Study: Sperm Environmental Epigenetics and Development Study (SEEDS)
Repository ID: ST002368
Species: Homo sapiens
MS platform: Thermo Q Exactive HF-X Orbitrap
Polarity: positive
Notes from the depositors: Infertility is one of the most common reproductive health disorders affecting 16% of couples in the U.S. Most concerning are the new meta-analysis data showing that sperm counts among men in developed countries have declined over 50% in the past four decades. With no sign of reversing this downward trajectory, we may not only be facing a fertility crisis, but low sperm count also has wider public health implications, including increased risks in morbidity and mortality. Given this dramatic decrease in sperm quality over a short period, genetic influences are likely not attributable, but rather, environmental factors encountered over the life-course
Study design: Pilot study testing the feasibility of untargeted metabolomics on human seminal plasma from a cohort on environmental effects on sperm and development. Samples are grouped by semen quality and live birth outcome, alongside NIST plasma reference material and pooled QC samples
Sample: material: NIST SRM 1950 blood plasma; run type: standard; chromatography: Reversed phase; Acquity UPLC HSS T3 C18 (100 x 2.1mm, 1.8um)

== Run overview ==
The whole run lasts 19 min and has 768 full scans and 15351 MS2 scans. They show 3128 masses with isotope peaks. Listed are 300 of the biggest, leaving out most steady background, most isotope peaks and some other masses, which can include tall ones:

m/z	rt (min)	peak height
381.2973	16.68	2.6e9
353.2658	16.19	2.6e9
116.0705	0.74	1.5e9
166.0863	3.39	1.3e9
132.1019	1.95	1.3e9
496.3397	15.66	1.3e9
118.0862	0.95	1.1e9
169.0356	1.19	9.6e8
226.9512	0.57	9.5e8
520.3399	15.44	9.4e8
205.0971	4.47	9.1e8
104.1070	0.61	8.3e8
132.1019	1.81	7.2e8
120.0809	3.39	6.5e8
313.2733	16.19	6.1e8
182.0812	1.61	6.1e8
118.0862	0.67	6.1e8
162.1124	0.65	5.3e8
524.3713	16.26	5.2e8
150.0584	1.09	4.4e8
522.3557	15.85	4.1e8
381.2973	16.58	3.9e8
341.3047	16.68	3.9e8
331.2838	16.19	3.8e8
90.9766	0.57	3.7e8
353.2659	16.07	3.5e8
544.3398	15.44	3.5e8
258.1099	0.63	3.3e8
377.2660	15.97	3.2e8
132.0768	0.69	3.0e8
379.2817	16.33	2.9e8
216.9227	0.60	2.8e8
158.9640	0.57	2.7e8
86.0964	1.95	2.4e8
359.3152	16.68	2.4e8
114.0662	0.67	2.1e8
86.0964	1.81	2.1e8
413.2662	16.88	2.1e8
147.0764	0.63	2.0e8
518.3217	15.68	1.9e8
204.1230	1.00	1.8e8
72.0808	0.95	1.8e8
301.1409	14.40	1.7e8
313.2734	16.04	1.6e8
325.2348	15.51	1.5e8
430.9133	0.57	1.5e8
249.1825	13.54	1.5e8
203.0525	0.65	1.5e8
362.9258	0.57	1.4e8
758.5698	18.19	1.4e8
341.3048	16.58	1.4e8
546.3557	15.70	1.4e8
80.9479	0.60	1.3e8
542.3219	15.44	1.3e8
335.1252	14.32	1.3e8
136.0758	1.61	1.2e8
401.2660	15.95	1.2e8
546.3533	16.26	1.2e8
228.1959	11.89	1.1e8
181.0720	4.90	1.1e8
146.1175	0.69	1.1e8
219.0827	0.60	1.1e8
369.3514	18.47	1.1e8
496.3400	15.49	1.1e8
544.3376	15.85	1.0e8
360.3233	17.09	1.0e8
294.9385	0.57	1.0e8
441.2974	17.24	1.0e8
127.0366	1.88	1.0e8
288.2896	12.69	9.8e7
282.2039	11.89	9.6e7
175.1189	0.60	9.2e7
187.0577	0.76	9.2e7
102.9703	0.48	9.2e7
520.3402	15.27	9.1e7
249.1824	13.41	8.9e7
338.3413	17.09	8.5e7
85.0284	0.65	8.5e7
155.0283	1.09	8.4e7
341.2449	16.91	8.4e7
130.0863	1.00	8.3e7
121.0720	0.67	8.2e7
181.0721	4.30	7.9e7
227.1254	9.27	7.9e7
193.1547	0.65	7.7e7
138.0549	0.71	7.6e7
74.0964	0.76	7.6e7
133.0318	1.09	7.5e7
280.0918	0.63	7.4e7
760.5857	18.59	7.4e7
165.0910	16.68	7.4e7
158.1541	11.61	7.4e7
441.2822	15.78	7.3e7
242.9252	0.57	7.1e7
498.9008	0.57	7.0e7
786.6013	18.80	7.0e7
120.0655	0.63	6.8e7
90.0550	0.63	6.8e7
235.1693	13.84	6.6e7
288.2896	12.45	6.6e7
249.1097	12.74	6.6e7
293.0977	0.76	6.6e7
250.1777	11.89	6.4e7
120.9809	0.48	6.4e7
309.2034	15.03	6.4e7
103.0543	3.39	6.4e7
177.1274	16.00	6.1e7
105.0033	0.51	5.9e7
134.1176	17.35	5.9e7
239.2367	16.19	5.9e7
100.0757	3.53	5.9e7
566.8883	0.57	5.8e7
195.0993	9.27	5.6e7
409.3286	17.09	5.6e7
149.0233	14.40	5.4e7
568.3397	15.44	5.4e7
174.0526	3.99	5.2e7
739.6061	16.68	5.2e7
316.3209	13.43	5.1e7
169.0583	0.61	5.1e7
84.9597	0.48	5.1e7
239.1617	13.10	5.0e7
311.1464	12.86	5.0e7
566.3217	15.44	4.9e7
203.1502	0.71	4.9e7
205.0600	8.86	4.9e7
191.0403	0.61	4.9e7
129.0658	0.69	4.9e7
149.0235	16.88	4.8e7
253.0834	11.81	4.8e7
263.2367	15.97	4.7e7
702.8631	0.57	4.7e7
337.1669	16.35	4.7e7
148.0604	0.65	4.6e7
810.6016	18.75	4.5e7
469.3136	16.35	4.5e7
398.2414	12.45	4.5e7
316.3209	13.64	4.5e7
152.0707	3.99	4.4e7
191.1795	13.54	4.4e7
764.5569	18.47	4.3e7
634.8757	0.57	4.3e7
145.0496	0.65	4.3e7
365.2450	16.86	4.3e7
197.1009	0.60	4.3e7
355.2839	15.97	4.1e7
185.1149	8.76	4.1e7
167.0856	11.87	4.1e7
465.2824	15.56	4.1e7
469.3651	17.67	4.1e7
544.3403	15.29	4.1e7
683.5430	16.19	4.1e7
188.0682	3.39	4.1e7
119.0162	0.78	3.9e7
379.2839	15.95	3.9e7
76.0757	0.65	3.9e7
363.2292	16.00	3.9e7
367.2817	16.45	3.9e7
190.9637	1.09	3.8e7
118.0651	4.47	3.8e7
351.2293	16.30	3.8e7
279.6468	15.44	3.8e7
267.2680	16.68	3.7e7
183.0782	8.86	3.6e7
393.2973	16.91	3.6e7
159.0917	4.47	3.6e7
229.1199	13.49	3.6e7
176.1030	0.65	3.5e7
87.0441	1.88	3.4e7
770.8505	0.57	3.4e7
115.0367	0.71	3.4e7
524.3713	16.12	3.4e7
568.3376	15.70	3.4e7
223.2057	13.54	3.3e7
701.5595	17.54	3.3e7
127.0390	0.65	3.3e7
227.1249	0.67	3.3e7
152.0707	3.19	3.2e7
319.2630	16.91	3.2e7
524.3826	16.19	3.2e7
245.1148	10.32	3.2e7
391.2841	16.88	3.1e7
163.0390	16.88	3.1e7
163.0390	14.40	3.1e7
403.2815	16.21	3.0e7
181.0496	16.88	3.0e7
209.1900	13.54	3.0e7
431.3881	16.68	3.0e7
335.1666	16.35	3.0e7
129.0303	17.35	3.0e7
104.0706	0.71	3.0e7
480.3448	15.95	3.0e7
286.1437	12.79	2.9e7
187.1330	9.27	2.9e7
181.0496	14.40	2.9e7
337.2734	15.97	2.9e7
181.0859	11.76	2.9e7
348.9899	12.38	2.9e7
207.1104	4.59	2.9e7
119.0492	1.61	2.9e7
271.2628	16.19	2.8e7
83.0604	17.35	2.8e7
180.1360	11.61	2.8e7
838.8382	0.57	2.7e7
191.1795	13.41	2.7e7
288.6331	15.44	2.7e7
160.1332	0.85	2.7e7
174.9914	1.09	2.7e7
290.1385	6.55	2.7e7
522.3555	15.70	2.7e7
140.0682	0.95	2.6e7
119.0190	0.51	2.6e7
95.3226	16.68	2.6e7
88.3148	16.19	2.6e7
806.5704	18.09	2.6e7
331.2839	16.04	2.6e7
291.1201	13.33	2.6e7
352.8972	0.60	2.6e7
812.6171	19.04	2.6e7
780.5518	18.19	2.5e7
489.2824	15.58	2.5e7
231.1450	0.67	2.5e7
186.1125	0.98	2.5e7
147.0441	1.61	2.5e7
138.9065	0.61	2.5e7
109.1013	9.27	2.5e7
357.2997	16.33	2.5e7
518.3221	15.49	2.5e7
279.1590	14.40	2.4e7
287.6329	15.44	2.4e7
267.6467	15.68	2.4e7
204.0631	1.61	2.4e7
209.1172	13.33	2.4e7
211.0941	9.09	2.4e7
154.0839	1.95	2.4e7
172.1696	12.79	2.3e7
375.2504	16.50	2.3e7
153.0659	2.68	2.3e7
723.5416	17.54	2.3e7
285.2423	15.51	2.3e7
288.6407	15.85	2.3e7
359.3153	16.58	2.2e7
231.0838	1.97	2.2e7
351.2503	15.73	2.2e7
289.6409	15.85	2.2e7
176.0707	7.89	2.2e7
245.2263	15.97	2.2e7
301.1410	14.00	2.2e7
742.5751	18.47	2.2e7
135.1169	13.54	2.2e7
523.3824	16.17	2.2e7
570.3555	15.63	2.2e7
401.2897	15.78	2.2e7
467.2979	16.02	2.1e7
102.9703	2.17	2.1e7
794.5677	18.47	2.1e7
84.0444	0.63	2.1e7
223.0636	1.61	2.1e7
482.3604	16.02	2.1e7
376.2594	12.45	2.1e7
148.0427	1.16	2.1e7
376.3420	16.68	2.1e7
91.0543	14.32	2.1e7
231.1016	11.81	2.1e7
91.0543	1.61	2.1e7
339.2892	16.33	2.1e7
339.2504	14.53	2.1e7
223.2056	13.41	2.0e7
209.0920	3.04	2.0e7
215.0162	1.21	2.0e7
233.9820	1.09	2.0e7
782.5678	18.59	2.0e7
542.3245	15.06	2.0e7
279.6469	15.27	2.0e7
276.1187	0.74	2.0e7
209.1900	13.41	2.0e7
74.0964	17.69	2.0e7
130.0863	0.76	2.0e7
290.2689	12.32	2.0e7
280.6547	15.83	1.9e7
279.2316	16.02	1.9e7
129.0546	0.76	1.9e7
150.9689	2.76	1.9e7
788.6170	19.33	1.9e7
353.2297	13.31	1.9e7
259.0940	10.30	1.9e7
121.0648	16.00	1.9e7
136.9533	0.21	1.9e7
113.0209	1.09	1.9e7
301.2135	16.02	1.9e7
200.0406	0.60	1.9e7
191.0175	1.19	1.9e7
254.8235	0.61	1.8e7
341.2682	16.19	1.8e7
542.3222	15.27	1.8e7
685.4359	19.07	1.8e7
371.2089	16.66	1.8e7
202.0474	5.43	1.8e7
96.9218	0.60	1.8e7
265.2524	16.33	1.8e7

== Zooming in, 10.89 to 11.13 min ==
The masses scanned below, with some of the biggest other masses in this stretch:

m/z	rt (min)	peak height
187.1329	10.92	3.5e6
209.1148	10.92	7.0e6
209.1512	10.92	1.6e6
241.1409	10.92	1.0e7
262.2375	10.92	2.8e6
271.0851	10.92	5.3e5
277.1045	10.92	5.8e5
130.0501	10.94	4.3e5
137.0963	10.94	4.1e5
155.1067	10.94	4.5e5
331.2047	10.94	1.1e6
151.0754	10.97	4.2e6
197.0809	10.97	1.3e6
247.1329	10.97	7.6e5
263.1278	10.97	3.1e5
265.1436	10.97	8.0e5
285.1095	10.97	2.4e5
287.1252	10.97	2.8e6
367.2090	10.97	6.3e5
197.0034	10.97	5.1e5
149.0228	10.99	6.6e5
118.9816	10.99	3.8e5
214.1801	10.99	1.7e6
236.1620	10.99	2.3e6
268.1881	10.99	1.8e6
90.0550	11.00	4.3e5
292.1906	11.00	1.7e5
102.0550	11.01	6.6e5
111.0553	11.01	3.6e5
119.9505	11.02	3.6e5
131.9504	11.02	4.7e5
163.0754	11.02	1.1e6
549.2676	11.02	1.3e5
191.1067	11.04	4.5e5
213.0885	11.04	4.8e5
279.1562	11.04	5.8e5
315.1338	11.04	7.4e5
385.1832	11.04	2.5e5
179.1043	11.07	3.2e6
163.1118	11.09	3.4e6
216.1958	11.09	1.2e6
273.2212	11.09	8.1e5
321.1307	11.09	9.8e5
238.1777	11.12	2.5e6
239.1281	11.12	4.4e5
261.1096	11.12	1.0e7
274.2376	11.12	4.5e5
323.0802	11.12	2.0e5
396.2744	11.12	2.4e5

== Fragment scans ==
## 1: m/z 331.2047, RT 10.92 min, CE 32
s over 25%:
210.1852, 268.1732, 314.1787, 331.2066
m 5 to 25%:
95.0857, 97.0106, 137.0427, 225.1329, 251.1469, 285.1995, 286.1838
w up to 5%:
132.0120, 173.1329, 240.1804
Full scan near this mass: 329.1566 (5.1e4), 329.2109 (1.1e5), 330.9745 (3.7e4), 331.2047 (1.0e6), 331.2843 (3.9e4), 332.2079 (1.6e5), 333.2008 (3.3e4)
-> Composition C16H31N2O3S+; not identified further. Likely class: Carboxylic acids and derivatives.
Assigned peaks:
- 95.0857 = C7H11+
- 97.0106 = C5H5S+
- 137.0427 = C8H9S+
- 173.1329 = C13H17+
- 210.1852 = C13H24NO+ (C3H7NO2S lost)
- 251.1469 = C15H23OS+
- 268.1732 = C15H26NOS+ (CH5NO2 lost)
- 285.1995 = C15H29N2OS+ (CH2O2 lost)
- 286.1838 = C15H28NO2S+ (CH3NO lost)
- 314.1787 = C16H28NO3S+ (NH3 lost)
- 331.2066 = precursor

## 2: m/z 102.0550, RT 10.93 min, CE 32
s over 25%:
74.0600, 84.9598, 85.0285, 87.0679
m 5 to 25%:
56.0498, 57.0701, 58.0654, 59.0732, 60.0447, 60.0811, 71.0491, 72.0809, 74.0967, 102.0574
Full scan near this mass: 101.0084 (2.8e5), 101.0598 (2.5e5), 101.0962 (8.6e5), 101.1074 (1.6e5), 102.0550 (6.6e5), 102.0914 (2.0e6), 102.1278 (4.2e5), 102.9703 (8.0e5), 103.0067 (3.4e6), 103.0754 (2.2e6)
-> Likely formula C4H7NO2 ([M+H]+, ion C4H8NO2+). The spectrum may be mixed.

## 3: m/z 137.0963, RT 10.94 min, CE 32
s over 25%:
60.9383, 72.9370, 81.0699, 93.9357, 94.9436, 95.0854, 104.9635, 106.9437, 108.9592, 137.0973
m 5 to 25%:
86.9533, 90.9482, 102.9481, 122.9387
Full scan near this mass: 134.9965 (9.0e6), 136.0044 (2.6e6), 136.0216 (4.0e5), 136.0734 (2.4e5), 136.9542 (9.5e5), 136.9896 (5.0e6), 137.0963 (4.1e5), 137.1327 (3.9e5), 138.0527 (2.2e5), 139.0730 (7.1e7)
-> Ion formula probably C9H13O+. Much of the strong signal is not assigned to this ion. The spectrum may be mixed.

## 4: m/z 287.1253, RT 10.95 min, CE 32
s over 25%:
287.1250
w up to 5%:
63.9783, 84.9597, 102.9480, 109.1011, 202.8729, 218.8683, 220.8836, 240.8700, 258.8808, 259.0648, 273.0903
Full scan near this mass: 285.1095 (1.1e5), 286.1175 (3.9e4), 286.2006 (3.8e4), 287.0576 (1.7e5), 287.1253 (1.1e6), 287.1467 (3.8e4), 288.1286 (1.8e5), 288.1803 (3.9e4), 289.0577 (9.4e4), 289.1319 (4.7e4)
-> Composition C15H20NaO4+; not identified further. This ion alone may not settle the call.

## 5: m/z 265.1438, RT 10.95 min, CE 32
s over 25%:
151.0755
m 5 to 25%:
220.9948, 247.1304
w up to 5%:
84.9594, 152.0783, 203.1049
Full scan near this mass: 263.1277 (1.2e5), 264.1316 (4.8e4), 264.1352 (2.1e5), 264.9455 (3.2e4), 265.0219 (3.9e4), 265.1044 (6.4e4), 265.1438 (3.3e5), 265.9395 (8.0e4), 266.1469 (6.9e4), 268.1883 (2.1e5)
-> Gamma-CEHC, C15H20O4, [M+H]+, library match (level 2). SMILES Cc1c(O)cc2c(c1C)OC(C)(CCC(=O)O)CC2. Belongs to Benzopyrans.
Assigned peaks:
- 151.0755 = C9H11O2+ (C6H10O2 lost)

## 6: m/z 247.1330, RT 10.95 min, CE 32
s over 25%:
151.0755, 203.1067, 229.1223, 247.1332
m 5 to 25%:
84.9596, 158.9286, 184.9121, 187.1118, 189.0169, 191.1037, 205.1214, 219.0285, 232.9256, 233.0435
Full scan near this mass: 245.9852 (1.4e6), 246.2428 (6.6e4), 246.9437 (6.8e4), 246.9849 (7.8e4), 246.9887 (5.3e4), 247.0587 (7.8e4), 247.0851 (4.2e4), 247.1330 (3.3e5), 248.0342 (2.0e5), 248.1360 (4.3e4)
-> Elutes with scan 5, and the two masses fit one molecule, C15H20O4, as [M+H]+ there and [M+H-H2O]+ here. Tentatively Gamma-CEHC, Cc1c(O)cc2c(c1C)OC(C)(CCC(=O)O)CC2 or a related isomer (C15H20O4, [M+H-H2O]+). A better scan would help confirm this. The spectrum may be mixed.
Assigned peaks:
- 151.0755 = C9H11O2+ (C6H8O lost)
- 187.1118 = C13H15O+ (C2H4O2 lost)
- 203.1067 = C13H15O2+ (C2H4O lost)
- 229.1223 = C15H17O2+ (H2O lost)
- 247.1332 = precursor
Chance of each structure for C15H20O4 [M+H-H2O]+:
- Gamma-CEHC, Cc1c(O)cc2c(c1C)OC(C)(CCC(=O)O)CC2: 0.20
- Cc1cc(O)c(C)c2c1OC(C)(CCC(=O)O)CC2: 0.06
- other: 0.74

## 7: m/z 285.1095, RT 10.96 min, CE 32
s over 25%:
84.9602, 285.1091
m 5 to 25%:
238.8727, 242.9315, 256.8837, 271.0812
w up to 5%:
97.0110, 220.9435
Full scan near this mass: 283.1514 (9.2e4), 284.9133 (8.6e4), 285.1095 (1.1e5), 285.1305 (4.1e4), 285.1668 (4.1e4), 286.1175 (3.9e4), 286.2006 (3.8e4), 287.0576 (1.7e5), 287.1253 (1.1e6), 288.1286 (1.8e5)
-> Composition C15H18NaO4+; not identified further. This ion alone may not settle the call. The spectrum may be mixed.

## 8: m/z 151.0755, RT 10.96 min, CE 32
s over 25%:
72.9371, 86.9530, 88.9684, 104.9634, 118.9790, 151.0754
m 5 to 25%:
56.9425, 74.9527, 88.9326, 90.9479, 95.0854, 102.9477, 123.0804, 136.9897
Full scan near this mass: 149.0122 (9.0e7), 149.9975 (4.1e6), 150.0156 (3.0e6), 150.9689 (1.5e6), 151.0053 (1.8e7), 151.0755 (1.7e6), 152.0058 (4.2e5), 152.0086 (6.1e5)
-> Ion formula probably C9H11O2+. Possibly formed in the source. Much of the strong signal is not assigned to this ion. The spectrum may be mixed.

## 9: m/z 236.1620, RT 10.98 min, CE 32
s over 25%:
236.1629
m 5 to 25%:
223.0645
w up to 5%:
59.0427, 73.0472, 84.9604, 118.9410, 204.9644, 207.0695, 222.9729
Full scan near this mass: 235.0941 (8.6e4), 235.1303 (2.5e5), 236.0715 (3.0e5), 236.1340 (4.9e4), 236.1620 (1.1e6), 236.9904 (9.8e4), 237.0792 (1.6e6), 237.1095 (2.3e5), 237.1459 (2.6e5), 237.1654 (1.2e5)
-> Reads as siloxane background ion.

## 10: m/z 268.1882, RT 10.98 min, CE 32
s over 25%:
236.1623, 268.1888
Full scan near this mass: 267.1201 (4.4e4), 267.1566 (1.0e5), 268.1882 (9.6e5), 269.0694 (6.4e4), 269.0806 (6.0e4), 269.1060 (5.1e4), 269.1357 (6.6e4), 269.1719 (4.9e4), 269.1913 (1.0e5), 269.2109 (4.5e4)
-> Ion formula probably C13H27NNaO3+. A better scan would help confirm this.
Assigned peaks:
- 236.1623 = C12H23NNaO2+ (CH4O lost)
- 268.1888 = precursor

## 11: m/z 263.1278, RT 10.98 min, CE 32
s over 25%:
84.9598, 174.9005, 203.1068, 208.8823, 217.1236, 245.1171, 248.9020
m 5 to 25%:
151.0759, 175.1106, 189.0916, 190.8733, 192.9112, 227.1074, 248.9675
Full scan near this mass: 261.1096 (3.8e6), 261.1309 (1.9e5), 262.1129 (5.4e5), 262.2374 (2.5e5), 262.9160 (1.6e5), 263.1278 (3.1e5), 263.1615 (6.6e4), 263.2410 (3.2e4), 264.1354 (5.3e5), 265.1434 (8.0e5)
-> Likely formula C15H18O4 ([M+H]+, ion C15H19O4+).

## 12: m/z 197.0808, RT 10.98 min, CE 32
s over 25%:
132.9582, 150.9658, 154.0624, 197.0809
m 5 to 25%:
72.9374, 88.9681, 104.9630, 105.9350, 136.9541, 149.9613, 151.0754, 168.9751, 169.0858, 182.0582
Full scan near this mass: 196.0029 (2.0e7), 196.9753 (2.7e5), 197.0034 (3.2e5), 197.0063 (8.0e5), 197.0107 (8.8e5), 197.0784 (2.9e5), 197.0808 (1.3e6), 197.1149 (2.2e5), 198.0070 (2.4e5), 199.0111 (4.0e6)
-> Likely formula C10H12O4 ([M+H]+, ion C10H13O4+). The spectrum may be mixed.

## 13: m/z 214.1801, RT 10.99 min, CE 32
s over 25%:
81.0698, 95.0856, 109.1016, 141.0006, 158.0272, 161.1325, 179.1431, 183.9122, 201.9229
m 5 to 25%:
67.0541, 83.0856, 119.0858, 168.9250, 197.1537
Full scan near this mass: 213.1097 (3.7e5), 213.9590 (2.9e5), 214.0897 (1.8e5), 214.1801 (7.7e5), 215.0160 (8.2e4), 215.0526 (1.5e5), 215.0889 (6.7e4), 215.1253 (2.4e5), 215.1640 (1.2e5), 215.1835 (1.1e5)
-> Composition C12H24NO2+; not identified further.
Assigned peaks:
- 67.0541 = C5H7+ (C7H17NO2 lost)
- 81.0698 = C6H9+ (C6H15NO2 lost)
- 83.0856 = C6H11+ (C6H13NO2 lost)
- 95.0856 = C7H11+ (C5H13NO2 lost)
- 109.1016 = C8H13+ (C4H11NO2 lost)
- 119.0858 = C9H11+
- 161.1325 = C12H17+ (2 H2O + NH3 lost)
- 179.1431 = C12H19O+ (H2O + NH3 lost)
- 197.1537 = C12H21O2+ (NH3 lost)

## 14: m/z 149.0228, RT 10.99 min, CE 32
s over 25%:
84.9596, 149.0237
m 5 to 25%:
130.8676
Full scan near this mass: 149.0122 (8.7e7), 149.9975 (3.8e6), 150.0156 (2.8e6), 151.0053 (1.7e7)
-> Ion formula probably C8H5O3+. Possibly formed in the source. Much of the strong signal is not assigned to this ion. The spectrum may be mixed.

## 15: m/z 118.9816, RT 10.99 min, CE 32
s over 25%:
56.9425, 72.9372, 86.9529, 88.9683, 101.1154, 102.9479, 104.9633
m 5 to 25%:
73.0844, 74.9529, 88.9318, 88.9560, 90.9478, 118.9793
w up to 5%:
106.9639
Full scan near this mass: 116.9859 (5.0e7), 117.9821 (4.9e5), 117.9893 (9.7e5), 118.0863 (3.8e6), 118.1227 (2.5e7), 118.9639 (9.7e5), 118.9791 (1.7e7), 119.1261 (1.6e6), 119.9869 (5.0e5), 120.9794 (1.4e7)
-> Reads as inorganic or metal-containing ion.

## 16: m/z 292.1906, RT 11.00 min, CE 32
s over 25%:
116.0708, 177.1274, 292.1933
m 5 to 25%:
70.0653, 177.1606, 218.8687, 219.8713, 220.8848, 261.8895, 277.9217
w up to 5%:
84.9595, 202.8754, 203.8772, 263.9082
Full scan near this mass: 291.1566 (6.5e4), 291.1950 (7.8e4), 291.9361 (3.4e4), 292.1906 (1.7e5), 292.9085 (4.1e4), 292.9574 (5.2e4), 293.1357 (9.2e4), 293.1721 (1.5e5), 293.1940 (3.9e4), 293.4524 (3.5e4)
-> Composition C17H26NO3+; not identified further. This ion alone may not settle the call.
Assigned peaks:
- 70.0653 = C4H8N+
- 116.0708 = C5H10NO2+ (C12H16O lost)
- 177.1274 = C12H17O+ (C5H9NO2 lost)
- 292.1933 = precursor

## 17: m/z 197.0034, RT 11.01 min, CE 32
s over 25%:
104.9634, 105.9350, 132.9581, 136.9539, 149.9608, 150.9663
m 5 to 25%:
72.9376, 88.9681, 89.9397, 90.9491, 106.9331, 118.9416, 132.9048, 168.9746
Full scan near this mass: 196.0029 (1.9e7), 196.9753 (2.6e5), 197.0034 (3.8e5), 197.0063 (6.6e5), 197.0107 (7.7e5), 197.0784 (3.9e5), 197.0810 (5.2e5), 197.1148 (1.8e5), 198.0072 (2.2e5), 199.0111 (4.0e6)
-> Reads as inorganic or metal-containing ion. The spectrum may be mixed.

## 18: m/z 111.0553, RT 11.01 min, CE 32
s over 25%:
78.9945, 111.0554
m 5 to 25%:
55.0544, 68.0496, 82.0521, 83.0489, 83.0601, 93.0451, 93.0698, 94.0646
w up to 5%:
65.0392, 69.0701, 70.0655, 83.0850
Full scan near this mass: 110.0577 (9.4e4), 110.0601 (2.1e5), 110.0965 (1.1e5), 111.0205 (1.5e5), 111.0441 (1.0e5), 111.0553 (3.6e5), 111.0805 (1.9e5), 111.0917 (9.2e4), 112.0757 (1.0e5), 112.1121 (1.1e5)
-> Likely formula C5H6N2O ([M+H]+, ion C5H7N2O+). The spectrum may be mixed.

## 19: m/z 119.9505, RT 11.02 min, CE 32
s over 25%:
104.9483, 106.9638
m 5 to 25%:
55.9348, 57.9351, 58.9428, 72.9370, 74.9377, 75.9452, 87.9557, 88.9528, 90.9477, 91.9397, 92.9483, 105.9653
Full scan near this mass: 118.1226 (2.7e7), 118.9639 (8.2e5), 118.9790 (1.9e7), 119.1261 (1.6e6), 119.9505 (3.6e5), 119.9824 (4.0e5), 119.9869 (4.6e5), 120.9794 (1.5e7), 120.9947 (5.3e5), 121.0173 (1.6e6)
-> Reads as inorganic or metal-containing ion. The spectrum may be mixed.

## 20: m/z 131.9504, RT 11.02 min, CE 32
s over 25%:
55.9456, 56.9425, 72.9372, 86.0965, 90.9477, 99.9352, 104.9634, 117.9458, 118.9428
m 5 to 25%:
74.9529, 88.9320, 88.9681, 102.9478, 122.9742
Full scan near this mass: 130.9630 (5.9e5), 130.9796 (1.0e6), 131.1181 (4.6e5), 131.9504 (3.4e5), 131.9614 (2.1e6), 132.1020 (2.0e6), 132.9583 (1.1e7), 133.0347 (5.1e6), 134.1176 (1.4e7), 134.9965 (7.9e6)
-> Reads as inorganic or metal-containing ion. The spectrum may be mixed.

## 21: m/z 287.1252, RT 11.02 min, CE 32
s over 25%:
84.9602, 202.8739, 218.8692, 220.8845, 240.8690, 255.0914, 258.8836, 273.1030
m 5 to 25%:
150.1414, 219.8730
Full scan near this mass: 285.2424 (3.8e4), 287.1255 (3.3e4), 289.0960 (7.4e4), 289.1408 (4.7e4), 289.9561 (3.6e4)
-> Elutes with scan 5, and together they fit one molecule, C15H20O4, as [M+H]+ there and [M+Na]+ here. So this ion is probably C15H20NaO4+.

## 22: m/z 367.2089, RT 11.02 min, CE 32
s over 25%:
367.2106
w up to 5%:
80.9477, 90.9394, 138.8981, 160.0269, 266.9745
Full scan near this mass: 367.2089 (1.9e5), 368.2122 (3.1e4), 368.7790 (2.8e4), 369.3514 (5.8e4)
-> Ion formula probably C18H32NaO6+. A better scan would help confirm this.

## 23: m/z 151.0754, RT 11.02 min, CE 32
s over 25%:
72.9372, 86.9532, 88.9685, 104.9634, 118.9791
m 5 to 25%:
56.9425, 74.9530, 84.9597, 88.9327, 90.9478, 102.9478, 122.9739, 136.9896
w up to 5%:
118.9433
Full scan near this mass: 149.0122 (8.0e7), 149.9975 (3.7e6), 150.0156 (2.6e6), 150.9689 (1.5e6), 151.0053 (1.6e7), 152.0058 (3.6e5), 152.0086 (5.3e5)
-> Ion formula probably C9H11O2+. Possibly formed in the source. Much of the strong signal is not assigned to this ion. The spectrum may be mixed.

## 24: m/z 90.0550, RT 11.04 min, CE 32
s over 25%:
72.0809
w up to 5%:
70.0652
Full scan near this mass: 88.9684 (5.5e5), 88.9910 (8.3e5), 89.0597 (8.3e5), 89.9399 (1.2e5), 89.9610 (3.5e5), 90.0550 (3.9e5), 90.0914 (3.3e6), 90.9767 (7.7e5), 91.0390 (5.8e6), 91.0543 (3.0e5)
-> Ion formula probably C3H8NO2+. Much of the strong signal is not assigned to this ion. The spectrum may be mixed.

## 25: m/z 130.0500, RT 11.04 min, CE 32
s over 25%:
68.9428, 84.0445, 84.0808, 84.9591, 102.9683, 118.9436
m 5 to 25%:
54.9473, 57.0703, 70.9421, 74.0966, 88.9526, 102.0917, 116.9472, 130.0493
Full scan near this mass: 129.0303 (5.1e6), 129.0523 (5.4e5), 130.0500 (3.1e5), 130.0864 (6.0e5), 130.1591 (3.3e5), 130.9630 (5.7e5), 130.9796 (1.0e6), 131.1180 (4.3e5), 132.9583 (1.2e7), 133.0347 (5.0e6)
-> Composition C5H8NO3+; not identified further. A better scan would help confirm this. Much of the strong signal is not assigned to this ion. The spectrum may be mixed.

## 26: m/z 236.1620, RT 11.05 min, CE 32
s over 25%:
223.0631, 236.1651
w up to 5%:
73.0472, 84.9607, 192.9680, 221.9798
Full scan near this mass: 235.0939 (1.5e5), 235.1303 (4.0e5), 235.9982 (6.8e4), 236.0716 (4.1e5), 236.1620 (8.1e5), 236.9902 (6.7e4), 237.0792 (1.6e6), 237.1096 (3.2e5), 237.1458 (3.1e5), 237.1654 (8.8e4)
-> Appears at about the same time as scan 10, whose fragments include this mass, so it may be a piece broken off in the ion source. From this scan alone: Reads as siloxane background ion. A better scan would help confirm this.

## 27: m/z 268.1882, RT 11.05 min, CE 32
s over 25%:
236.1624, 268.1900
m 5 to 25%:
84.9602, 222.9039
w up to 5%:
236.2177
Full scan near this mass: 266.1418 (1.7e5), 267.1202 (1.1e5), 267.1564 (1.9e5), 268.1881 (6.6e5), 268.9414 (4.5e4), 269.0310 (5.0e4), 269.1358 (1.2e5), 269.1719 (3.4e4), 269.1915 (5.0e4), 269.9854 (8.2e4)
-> Ion formula probably C13H27NNaO3+. A better scan would help confirm this.
Assigned peaks:
- 236.1624 = C12H23NNaO2+ (CH4O lost)
- 268.1900 = precursor

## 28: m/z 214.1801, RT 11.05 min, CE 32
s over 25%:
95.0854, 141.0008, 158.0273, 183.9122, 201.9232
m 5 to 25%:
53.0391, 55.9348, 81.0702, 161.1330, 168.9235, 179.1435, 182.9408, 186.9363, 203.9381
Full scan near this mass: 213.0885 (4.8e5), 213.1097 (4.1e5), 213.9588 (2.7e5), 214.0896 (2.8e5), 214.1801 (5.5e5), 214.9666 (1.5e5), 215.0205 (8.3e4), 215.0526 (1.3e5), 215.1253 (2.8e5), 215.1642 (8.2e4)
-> Likely formula C12H20O2 ([M+NH4]+, ion C12H24NO2+). Much of the strong signal is not assigned to this ion. The spectrum may be mixed.

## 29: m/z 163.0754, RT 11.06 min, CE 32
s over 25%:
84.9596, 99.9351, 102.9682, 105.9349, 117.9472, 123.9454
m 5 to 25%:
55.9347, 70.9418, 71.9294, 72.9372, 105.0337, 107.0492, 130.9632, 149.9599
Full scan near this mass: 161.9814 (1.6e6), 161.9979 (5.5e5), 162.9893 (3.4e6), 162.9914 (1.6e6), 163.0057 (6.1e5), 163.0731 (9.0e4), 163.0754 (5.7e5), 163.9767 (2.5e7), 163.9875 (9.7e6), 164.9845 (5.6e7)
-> Reads as inorganic or metal-containing ion. A better scan would help confirm this. The spectrum may be mixed.

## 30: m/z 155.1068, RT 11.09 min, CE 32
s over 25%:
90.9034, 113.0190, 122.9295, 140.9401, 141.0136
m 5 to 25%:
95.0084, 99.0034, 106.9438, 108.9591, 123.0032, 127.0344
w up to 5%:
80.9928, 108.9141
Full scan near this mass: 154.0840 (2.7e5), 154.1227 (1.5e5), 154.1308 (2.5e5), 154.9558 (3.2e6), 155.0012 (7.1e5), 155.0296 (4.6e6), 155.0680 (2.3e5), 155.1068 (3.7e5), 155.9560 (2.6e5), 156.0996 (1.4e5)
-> Composition C9H15O2+; not identified further. Possibly formed in the source. Much of the strong signal is not assigned to this ion. The spectrum may be mixed.

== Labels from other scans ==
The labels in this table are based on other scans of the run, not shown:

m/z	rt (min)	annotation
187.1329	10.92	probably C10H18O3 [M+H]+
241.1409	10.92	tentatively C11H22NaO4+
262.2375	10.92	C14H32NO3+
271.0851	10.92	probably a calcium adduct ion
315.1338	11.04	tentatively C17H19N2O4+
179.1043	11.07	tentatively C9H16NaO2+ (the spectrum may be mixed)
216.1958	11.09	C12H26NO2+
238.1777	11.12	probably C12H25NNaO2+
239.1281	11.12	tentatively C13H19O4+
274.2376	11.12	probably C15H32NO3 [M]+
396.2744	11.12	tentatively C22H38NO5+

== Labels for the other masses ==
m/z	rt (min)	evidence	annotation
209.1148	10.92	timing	probably [M+Na]+ of the molecule that gives 187.1329 (C10H18O3)
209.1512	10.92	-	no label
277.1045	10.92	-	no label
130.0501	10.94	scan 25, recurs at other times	probably C5H8NO3+ (the spectrum may be mixed) (perhaps background, or a peak's tail)
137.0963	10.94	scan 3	tentatively C9H13O+ (the spectrum may be mixed)
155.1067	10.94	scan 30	probably C9H15O2+ (the spectrum may be mixed)
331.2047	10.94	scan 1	C16H31N2O3S+
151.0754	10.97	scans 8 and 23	tentatively C9H11O2+ (the spectrum may be mixed)
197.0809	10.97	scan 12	probably C10H12O4 [M+H]+ (the spectrum may be mixed)
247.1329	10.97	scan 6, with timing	probably [M+H-H2O]+ of the molecule that gives 265.1436 (putatively Gamma-CEHC)
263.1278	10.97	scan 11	probably C15H18O4 [M+H]+
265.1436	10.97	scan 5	putatively Gamma-CEHC, C15H20O4 [M+H]+
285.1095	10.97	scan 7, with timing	probably [M+Na]+ of the molecule that gives 263.1278 (C15H18O4)
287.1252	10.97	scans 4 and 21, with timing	probably [M+Na]+ of the molecule that gives 265.1436 (putatively Gamma-CEHC)
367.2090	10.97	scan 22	tentatively C18H32NaO6+
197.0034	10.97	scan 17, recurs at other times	probably an inorganic or metal-containing ion (perhaps background, or a peak's tail)
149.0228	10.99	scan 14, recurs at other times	tentatively C8H5O3+ (the spectrum may be mixed) (perhaps background, or a peak's tail)
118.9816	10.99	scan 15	probably an inorganic or metal-containing ion
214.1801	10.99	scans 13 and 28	probably C12H20O2 [M+NH4]+ (the spectrum may be mixed)
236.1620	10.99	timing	probably an in-source fragment of the molecule that gives 268.1881 (tentatively C13H27NNaO3+)
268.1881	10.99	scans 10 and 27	tentatively C13H27NNaO3+
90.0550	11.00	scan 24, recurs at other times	tentatively C3H8NO2+ (the spectrum may be mixed) (perhaps background, or a peak's tail)
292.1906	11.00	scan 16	probably C17H26NO3+
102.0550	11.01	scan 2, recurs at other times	probably C4H7NO2 [M+H]+ (the spectrum may be mixed) (perhaps background, or a peak's tail)
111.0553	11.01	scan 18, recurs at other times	probably C5H6N2O [M+H]+ (the spectrum may be mixed) (perhaps background, or a peak's tail)
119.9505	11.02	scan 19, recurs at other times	probably an inorganic or metal-containing ion (perhaps background, or a peak's tail)
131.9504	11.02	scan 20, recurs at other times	probably an inorganic or metal-containing ion (perhaps background, or a peak's tail)
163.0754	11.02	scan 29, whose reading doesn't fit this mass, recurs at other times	no label (perhaps background, or a peak's tail)
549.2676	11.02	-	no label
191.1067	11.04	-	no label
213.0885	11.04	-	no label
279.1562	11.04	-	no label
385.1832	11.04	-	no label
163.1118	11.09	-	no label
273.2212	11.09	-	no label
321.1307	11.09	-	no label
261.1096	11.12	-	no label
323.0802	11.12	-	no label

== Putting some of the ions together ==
- At 10.92 min, 2 masses probably come from one molecule, C10H18O3: 187.1329 [M+H]+ and 209.1148 [M+Na]+.
- At 10.97 min, 3 masses probably come from one molecule, putatively Gamma-CEHC (C15H20O4): 265.1436 [M+H]+, 287.1252 [M+Na]+ and 247.1329 [M+H-H2O]+.
- At 10.97 min, 2 masses probably come from one molecule, C15H18O4: 263.1278 [M+H]+ and 285.1095 [M+Na]+.